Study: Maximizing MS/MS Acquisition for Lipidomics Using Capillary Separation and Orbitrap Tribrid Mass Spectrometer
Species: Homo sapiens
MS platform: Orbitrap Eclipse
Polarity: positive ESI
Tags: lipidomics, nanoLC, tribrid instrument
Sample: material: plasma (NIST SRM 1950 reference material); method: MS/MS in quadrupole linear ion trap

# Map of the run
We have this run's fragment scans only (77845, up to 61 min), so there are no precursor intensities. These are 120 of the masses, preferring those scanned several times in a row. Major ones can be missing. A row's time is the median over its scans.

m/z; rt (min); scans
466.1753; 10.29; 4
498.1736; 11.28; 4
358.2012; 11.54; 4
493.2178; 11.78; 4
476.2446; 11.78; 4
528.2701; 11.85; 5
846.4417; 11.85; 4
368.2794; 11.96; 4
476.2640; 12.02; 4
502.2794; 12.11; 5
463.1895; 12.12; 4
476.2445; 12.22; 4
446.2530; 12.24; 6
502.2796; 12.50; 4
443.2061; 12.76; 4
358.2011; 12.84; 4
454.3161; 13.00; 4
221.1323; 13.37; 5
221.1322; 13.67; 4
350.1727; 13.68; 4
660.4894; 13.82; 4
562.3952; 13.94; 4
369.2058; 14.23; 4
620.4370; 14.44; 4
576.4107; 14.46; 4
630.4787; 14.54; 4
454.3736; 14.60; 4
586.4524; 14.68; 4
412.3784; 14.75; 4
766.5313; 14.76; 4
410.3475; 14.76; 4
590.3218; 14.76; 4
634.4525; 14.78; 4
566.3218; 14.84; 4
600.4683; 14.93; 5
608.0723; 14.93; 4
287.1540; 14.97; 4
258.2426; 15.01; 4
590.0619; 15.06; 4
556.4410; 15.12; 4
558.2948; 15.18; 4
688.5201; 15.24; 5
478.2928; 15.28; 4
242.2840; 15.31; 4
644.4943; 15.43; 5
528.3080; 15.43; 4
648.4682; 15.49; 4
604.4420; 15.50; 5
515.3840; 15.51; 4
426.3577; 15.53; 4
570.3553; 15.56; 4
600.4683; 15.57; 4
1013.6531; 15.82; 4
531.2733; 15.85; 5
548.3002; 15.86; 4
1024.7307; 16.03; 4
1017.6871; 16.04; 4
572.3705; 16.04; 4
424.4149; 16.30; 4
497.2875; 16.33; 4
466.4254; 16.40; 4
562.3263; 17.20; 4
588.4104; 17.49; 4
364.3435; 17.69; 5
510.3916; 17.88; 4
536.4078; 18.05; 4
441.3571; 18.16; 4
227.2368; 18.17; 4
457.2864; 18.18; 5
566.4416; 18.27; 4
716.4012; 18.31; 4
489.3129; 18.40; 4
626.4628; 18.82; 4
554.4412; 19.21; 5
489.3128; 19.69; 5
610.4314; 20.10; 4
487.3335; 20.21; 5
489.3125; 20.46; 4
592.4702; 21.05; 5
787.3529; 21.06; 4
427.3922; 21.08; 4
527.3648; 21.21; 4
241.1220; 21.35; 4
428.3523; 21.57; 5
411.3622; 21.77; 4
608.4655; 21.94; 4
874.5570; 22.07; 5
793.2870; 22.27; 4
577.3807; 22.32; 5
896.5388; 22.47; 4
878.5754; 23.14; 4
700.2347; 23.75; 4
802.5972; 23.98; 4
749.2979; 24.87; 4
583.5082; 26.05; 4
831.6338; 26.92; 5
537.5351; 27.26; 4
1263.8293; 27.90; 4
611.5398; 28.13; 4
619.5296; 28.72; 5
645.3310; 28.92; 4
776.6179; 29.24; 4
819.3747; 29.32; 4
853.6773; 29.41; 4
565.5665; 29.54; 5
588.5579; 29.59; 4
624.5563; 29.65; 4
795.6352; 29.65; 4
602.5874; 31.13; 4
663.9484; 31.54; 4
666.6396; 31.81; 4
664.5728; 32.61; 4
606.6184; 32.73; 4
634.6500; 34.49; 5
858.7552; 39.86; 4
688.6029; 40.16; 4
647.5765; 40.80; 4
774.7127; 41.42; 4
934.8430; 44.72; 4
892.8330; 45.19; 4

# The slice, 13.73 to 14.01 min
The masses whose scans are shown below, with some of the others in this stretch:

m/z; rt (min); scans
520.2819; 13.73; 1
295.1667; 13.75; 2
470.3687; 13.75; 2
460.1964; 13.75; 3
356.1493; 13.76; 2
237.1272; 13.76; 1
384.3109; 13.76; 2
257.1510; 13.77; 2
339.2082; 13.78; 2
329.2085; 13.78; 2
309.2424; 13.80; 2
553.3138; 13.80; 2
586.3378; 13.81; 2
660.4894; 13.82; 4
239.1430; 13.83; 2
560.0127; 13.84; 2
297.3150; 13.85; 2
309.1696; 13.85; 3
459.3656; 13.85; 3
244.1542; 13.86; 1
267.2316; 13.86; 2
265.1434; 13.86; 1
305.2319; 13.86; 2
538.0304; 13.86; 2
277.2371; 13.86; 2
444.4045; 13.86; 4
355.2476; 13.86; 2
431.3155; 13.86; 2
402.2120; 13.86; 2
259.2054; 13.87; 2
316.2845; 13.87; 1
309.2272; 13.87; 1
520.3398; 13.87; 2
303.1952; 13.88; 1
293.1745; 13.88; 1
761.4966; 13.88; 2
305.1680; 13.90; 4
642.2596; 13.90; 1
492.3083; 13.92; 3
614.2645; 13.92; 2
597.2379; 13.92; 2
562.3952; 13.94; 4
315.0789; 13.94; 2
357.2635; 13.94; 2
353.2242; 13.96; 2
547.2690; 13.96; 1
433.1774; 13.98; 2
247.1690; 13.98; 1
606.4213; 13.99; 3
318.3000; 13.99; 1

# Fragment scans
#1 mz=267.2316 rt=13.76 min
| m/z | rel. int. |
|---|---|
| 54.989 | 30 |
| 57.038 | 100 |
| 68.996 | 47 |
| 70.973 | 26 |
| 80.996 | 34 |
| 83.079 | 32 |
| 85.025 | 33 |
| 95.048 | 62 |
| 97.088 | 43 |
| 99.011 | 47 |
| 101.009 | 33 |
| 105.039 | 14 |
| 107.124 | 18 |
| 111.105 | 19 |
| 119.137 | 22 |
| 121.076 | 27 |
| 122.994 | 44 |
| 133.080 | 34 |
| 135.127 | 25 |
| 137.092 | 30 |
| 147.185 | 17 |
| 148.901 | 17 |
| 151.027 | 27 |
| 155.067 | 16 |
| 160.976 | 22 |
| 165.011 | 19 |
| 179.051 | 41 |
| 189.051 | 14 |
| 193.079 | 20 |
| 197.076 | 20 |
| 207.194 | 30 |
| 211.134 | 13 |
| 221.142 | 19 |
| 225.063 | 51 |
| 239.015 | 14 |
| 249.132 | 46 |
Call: Ion formula probably C17H31O2+. Some main peaks are unassigned, so the spectrum may be mixed.

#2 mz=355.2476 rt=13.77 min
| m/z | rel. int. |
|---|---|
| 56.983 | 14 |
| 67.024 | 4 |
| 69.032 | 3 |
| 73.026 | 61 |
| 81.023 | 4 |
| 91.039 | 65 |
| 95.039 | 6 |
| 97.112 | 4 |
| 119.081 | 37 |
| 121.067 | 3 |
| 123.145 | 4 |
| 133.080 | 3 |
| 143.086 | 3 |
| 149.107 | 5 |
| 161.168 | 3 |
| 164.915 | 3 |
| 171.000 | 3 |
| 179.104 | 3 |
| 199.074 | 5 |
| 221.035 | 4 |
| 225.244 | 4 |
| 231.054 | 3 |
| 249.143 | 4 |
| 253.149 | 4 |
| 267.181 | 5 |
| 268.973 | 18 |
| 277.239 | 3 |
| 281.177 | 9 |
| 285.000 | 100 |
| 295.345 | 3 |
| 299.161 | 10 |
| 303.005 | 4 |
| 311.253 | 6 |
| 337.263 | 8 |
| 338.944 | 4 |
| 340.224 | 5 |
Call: No confident formula. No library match.

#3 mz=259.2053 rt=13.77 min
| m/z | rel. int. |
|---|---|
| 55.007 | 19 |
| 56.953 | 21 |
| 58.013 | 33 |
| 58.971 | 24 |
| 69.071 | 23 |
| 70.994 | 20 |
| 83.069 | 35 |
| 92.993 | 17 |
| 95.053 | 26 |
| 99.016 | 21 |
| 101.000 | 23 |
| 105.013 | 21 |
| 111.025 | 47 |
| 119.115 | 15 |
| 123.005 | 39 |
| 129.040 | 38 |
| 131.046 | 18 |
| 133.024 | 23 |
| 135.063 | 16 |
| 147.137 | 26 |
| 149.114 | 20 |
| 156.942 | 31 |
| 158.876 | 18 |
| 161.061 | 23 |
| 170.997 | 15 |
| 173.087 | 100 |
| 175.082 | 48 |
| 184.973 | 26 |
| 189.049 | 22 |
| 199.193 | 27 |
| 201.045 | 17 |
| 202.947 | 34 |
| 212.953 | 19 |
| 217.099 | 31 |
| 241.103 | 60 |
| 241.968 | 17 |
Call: Ion formula probably C18H27O+. A better scan would help confirm this.

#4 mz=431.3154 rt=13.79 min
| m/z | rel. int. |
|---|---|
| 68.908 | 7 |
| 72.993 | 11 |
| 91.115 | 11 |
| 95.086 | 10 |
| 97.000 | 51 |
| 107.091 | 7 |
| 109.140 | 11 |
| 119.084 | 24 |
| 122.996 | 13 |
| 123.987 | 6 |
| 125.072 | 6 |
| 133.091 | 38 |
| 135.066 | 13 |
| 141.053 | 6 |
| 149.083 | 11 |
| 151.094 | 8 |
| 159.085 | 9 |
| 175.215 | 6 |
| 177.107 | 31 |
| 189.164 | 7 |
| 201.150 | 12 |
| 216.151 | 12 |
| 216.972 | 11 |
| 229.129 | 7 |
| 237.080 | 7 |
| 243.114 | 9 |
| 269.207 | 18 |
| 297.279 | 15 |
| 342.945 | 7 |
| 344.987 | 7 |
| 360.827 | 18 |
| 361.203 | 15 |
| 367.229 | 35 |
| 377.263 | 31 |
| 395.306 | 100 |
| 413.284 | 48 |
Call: Ion formula probably C27H43O4+. Some main peaks are unassigned, so the spectrum may be mixed.

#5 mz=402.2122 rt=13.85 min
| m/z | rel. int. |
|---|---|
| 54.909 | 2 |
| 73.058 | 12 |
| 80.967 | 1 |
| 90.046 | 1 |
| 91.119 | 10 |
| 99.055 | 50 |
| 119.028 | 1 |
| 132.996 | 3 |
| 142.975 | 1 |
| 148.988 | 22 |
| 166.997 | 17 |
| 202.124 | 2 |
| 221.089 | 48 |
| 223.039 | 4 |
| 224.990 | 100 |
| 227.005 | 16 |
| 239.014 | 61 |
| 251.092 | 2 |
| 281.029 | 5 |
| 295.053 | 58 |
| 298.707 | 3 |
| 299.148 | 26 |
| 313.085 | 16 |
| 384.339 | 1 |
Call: Reads as siloxane background ion. A better scan would help confirm this. Estimated probability 0.93.

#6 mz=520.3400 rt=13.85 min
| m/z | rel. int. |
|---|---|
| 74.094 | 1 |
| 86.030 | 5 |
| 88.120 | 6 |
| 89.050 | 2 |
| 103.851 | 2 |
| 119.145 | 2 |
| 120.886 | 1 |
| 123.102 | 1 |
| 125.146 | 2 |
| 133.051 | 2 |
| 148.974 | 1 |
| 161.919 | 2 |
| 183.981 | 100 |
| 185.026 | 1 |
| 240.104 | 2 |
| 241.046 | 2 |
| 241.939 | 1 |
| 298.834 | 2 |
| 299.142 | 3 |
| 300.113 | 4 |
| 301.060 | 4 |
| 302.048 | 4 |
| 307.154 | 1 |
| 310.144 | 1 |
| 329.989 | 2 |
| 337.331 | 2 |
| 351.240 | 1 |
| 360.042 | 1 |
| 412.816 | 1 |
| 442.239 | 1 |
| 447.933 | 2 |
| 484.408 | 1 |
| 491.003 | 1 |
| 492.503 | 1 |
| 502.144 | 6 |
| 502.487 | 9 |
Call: Ion formula probably C26H51NO7P+. A better scan would help confirm this.

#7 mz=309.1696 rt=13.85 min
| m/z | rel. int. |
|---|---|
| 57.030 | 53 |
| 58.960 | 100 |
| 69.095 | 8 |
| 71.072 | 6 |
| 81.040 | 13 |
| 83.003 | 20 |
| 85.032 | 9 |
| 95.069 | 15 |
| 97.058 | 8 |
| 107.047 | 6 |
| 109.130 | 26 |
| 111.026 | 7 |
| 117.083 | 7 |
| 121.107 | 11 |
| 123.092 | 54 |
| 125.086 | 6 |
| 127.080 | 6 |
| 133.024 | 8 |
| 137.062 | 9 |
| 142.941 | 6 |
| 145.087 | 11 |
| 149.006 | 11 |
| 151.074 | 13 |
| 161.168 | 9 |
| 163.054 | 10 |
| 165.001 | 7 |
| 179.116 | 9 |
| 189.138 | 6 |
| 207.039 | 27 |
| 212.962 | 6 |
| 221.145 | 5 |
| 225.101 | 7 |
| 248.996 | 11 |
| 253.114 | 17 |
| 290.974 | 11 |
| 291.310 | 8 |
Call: Ion formula probably C17H25O5+. A better scan would help confirm this. Some main peaks are unassigned, so the spectrum may be mixed.

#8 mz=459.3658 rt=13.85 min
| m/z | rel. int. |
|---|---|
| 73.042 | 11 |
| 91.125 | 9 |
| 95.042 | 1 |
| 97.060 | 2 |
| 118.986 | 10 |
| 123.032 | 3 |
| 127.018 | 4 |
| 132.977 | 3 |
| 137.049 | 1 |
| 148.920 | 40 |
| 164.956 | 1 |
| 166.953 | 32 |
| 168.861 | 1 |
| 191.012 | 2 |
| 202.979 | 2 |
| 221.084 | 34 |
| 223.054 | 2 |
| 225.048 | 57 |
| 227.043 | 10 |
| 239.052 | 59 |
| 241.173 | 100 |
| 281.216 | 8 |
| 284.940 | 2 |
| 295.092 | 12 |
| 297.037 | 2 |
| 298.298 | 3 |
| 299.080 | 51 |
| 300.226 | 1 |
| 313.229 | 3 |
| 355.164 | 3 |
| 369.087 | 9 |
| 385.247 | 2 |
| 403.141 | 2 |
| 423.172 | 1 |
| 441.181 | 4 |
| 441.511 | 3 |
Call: Reads as siloxane background ion. A better scan would help confirm this. Estimated probability 0.93.

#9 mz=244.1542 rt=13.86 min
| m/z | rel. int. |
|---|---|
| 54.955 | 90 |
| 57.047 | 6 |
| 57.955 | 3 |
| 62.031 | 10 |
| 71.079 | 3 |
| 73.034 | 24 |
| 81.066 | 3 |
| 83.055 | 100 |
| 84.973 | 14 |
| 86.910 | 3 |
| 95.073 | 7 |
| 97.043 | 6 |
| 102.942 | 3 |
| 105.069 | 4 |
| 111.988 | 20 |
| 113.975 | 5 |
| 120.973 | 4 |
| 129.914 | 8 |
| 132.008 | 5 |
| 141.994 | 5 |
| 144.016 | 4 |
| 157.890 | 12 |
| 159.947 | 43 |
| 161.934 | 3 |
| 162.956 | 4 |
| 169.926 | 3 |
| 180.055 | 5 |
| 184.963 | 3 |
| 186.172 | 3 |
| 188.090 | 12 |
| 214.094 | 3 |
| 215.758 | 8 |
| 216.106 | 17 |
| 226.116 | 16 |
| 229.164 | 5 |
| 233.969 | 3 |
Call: Ion formula probably C12H22NO4+. Some main peaks are unassigned, so the spectrum may be mixed.

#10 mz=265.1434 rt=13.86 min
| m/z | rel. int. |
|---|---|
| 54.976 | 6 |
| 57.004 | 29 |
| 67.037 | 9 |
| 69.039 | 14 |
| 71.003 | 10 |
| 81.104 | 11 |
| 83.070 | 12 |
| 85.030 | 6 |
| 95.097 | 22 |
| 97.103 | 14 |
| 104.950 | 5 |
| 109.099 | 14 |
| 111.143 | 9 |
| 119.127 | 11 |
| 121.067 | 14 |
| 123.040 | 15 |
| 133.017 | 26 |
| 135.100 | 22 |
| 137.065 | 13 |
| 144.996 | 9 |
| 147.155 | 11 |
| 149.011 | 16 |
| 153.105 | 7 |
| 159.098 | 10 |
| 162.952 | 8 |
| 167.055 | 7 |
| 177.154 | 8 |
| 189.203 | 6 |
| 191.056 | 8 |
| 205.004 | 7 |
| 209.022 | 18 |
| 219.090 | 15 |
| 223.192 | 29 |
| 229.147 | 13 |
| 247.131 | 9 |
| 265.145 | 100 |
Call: Precursor loses H2O to 247.131. No confident formula. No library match.

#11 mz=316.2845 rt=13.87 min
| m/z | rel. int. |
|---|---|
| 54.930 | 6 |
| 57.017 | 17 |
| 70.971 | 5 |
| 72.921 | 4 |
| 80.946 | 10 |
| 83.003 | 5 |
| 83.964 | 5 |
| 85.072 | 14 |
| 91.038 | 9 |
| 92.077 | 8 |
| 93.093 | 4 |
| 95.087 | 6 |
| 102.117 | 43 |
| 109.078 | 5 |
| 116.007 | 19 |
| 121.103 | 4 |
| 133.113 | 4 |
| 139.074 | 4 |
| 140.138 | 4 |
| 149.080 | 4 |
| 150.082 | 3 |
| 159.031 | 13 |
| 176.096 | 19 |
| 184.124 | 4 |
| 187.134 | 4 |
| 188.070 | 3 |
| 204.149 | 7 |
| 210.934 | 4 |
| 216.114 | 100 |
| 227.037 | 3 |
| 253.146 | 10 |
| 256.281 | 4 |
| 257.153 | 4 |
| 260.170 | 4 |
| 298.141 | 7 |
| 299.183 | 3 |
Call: Ion formula probably C18H38NO3+. Some main peaks are unassigned, so the spectrum may be mixed.

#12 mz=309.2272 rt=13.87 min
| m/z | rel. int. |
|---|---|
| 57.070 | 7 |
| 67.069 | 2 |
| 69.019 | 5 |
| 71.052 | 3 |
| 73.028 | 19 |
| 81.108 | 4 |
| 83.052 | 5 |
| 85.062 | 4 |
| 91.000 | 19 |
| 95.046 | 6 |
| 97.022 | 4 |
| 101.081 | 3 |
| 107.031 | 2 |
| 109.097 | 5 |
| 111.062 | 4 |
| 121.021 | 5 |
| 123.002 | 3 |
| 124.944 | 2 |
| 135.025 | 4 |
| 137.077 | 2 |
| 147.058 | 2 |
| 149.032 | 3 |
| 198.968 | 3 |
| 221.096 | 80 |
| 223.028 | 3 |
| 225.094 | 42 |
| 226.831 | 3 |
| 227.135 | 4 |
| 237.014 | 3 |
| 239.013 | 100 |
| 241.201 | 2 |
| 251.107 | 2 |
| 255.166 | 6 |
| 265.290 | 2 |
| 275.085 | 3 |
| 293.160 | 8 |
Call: No confident formula. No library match.

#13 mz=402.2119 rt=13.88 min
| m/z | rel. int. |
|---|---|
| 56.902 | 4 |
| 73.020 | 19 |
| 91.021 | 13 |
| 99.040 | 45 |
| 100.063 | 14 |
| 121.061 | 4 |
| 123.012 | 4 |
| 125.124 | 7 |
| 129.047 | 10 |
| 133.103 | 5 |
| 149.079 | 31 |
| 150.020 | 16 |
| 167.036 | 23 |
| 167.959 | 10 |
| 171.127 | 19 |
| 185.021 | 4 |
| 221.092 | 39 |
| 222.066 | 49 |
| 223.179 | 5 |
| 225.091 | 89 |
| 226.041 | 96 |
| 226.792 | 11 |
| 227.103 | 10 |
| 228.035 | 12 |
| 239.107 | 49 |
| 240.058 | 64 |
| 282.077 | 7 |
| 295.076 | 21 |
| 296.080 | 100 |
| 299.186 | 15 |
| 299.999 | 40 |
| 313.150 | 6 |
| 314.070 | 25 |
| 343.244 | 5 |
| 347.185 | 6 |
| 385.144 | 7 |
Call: Reads as siloxane background ion. A better scan would help confirm this. Estimated probability 0.93.

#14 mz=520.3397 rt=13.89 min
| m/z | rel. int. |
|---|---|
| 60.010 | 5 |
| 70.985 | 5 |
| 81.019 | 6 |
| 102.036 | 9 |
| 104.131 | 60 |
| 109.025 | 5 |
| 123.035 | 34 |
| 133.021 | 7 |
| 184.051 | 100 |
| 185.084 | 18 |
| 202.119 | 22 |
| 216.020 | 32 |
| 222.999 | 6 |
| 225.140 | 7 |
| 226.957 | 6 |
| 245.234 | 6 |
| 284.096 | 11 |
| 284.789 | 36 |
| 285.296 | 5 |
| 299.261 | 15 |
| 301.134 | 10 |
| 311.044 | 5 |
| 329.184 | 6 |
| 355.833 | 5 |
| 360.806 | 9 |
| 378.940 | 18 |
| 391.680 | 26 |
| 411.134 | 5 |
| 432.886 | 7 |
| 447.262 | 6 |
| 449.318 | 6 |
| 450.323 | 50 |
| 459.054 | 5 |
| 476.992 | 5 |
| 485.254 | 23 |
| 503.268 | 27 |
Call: Ion formula probably C26H51NO7P+.

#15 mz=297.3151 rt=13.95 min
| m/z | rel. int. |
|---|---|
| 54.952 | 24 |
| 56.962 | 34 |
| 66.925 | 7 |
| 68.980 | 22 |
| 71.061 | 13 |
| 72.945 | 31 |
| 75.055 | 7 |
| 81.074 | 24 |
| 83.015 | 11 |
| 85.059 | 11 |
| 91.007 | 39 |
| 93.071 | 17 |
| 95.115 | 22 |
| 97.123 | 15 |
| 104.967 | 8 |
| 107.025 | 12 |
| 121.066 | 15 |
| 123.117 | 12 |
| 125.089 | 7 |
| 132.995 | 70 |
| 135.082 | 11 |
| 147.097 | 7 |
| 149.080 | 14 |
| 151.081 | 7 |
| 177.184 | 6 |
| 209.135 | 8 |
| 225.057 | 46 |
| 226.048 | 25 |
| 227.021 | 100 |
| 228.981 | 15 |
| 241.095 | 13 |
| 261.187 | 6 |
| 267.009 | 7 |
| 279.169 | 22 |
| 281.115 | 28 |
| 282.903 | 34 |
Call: No confident formula. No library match.

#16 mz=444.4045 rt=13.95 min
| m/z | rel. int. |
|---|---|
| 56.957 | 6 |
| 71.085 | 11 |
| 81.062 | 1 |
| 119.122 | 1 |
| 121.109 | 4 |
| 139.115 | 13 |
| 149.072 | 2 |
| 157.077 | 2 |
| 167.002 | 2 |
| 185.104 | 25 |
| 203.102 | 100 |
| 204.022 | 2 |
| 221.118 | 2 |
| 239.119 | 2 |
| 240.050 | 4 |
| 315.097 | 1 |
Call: The ion is C26H54NO4+. A better scan would help confirm this. Some main peaks are unassigned, so the spectrum may be mixed.

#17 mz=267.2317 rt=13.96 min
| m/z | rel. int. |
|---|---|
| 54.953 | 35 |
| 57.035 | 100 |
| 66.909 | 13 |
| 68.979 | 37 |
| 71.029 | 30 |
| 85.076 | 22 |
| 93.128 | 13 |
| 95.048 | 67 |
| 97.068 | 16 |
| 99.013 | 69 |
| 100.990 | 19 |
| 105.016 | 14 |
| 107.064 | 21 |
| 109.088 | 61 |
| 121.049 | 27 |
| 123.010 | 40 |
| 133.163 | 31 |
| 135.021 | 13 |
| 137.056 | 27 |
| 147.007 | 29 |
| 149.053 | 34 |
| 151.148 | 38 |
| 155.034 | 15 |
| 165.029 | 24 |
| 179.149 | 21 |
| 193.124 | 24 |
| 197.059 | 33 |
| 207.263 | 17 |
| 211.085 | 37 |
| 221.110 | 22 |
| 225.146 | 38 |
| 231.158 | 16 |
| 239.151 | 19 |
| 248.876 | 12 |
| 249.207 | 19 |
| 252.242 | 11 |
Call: Ion formula probably C17H31O2+. Some main peaks are unassigned, so the spectrum may be mixed.

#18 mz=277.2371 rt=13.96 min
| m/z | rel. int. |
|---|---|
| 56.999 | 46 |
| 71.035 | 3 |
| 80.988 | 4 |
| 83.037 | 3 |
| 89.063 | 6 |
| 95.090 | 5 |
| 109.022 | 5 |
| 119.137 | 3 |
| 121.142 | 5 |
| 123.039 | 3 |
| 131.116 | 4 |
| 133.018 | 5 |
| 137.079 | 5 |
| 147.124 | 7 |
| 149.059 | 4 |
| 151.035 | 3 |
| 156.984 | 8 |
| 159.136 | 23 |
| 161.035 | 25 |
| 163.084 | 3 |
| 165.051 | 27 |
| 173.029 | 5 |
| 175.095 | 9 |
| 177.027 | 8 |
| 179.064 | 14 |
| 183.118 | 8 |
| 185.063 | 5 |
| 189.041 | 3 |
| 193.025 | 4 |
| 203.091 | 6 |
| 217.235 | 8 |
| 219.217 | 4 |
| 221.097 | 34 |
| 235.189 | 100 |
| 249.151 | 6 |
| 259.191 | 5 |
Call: Precursor loses C3H6 to 235.189. No confident formula. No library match.

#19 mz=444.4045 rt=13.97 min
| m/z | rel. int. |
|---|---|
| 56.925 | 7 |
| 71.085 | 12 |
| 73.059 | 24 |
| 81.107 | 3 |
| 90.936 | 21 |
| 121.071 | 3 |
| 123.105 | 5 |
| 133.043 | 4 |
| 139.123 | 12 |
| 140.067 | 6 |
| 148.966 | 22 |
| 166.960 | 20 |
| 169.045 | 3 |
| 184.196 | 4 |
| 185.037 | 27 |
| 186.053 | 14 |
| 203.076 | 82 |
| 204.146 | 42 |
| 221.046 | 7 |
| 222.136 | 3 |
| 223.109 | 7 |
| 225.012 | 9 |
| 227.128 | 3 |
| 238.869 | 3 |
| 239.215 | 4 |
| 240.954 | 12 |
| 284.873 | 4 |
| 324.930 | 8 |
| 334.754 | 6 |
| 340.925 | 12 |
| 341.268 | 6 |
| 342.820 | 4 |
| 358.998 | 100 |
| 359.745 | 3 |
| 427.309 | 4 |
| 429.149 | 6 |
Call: The ion is C26H54NO4+. A better scan would help confirm this. Some main peaks are unassigned, so the spectrum may be mixed.

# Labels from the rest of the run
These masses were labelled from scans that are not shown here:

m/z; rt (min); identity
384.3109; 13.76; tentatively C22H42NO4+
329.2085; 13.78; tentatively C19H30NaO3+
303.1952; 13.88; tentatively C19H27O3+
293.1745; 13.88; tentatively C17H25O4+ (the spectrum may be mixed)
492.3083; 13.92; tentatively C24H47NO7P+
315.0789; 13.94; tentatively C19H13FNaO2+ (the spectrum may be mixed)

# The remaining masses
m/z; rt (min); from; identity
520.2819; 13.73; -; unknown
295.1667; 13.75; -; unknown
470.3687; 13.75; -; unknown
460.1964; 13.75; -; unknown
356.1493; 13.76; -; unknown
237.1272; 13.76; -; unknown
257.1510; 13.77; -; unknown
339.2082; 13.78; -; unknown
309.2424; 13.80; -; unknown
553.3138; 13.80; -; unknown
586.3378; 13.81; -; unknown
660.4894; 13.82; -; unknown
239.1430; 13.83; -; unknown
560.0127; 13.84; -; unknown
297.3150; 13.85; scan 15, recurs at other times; unknown (perhaps background, or a peak's tail)
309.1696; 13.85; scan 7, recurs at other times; tentatively C17H25O5+ (the spectrum may be mixed) (perhaps background, or a peak's tail)
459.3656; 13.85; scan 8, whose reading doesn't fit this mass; unknown
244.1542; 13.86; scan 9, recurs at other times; tentatively C12H22NO4+ (the spectrum may be mixed) (perhaps background, or a peak's tail)
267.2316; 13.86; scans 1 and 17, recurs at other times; tentatively C17H31O2+ (the spectrum may be mixed) (perhaps background, or a peak's tail)
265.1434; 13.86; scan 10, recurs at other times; unknown (perhaps background, or a peak's tail)
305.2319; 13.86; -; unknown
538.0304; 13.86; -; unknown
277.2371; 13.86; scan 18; unknown
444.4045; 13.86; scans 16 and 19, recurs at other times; probably C26H54NO4+ (the spectrum may be mixed) (perhaps background, or a peak's tail)
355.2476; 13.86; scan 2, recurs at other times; unknown (perhaps background, or a peak's tail)
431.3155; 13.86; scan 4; tentatively C27H43O4+ (the spectrum may be mixed)
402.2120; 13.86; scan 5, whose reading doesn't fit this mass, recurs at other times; unknown (perhaps background, or a peak's tail)
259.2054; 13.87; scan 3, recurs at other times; tentatively C18H27O+ (perhaps background, or a peak's tail)
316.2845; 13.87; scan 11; tentatively C18H38NO3+ (the spectrum may be mixed)
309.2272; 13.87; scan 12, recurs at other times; unknown (perhaps background, or a peak's tail)
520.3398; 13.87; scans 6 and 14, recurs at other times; tentatively C26H51NO7P+ (perhaps background, or a peak's tail)
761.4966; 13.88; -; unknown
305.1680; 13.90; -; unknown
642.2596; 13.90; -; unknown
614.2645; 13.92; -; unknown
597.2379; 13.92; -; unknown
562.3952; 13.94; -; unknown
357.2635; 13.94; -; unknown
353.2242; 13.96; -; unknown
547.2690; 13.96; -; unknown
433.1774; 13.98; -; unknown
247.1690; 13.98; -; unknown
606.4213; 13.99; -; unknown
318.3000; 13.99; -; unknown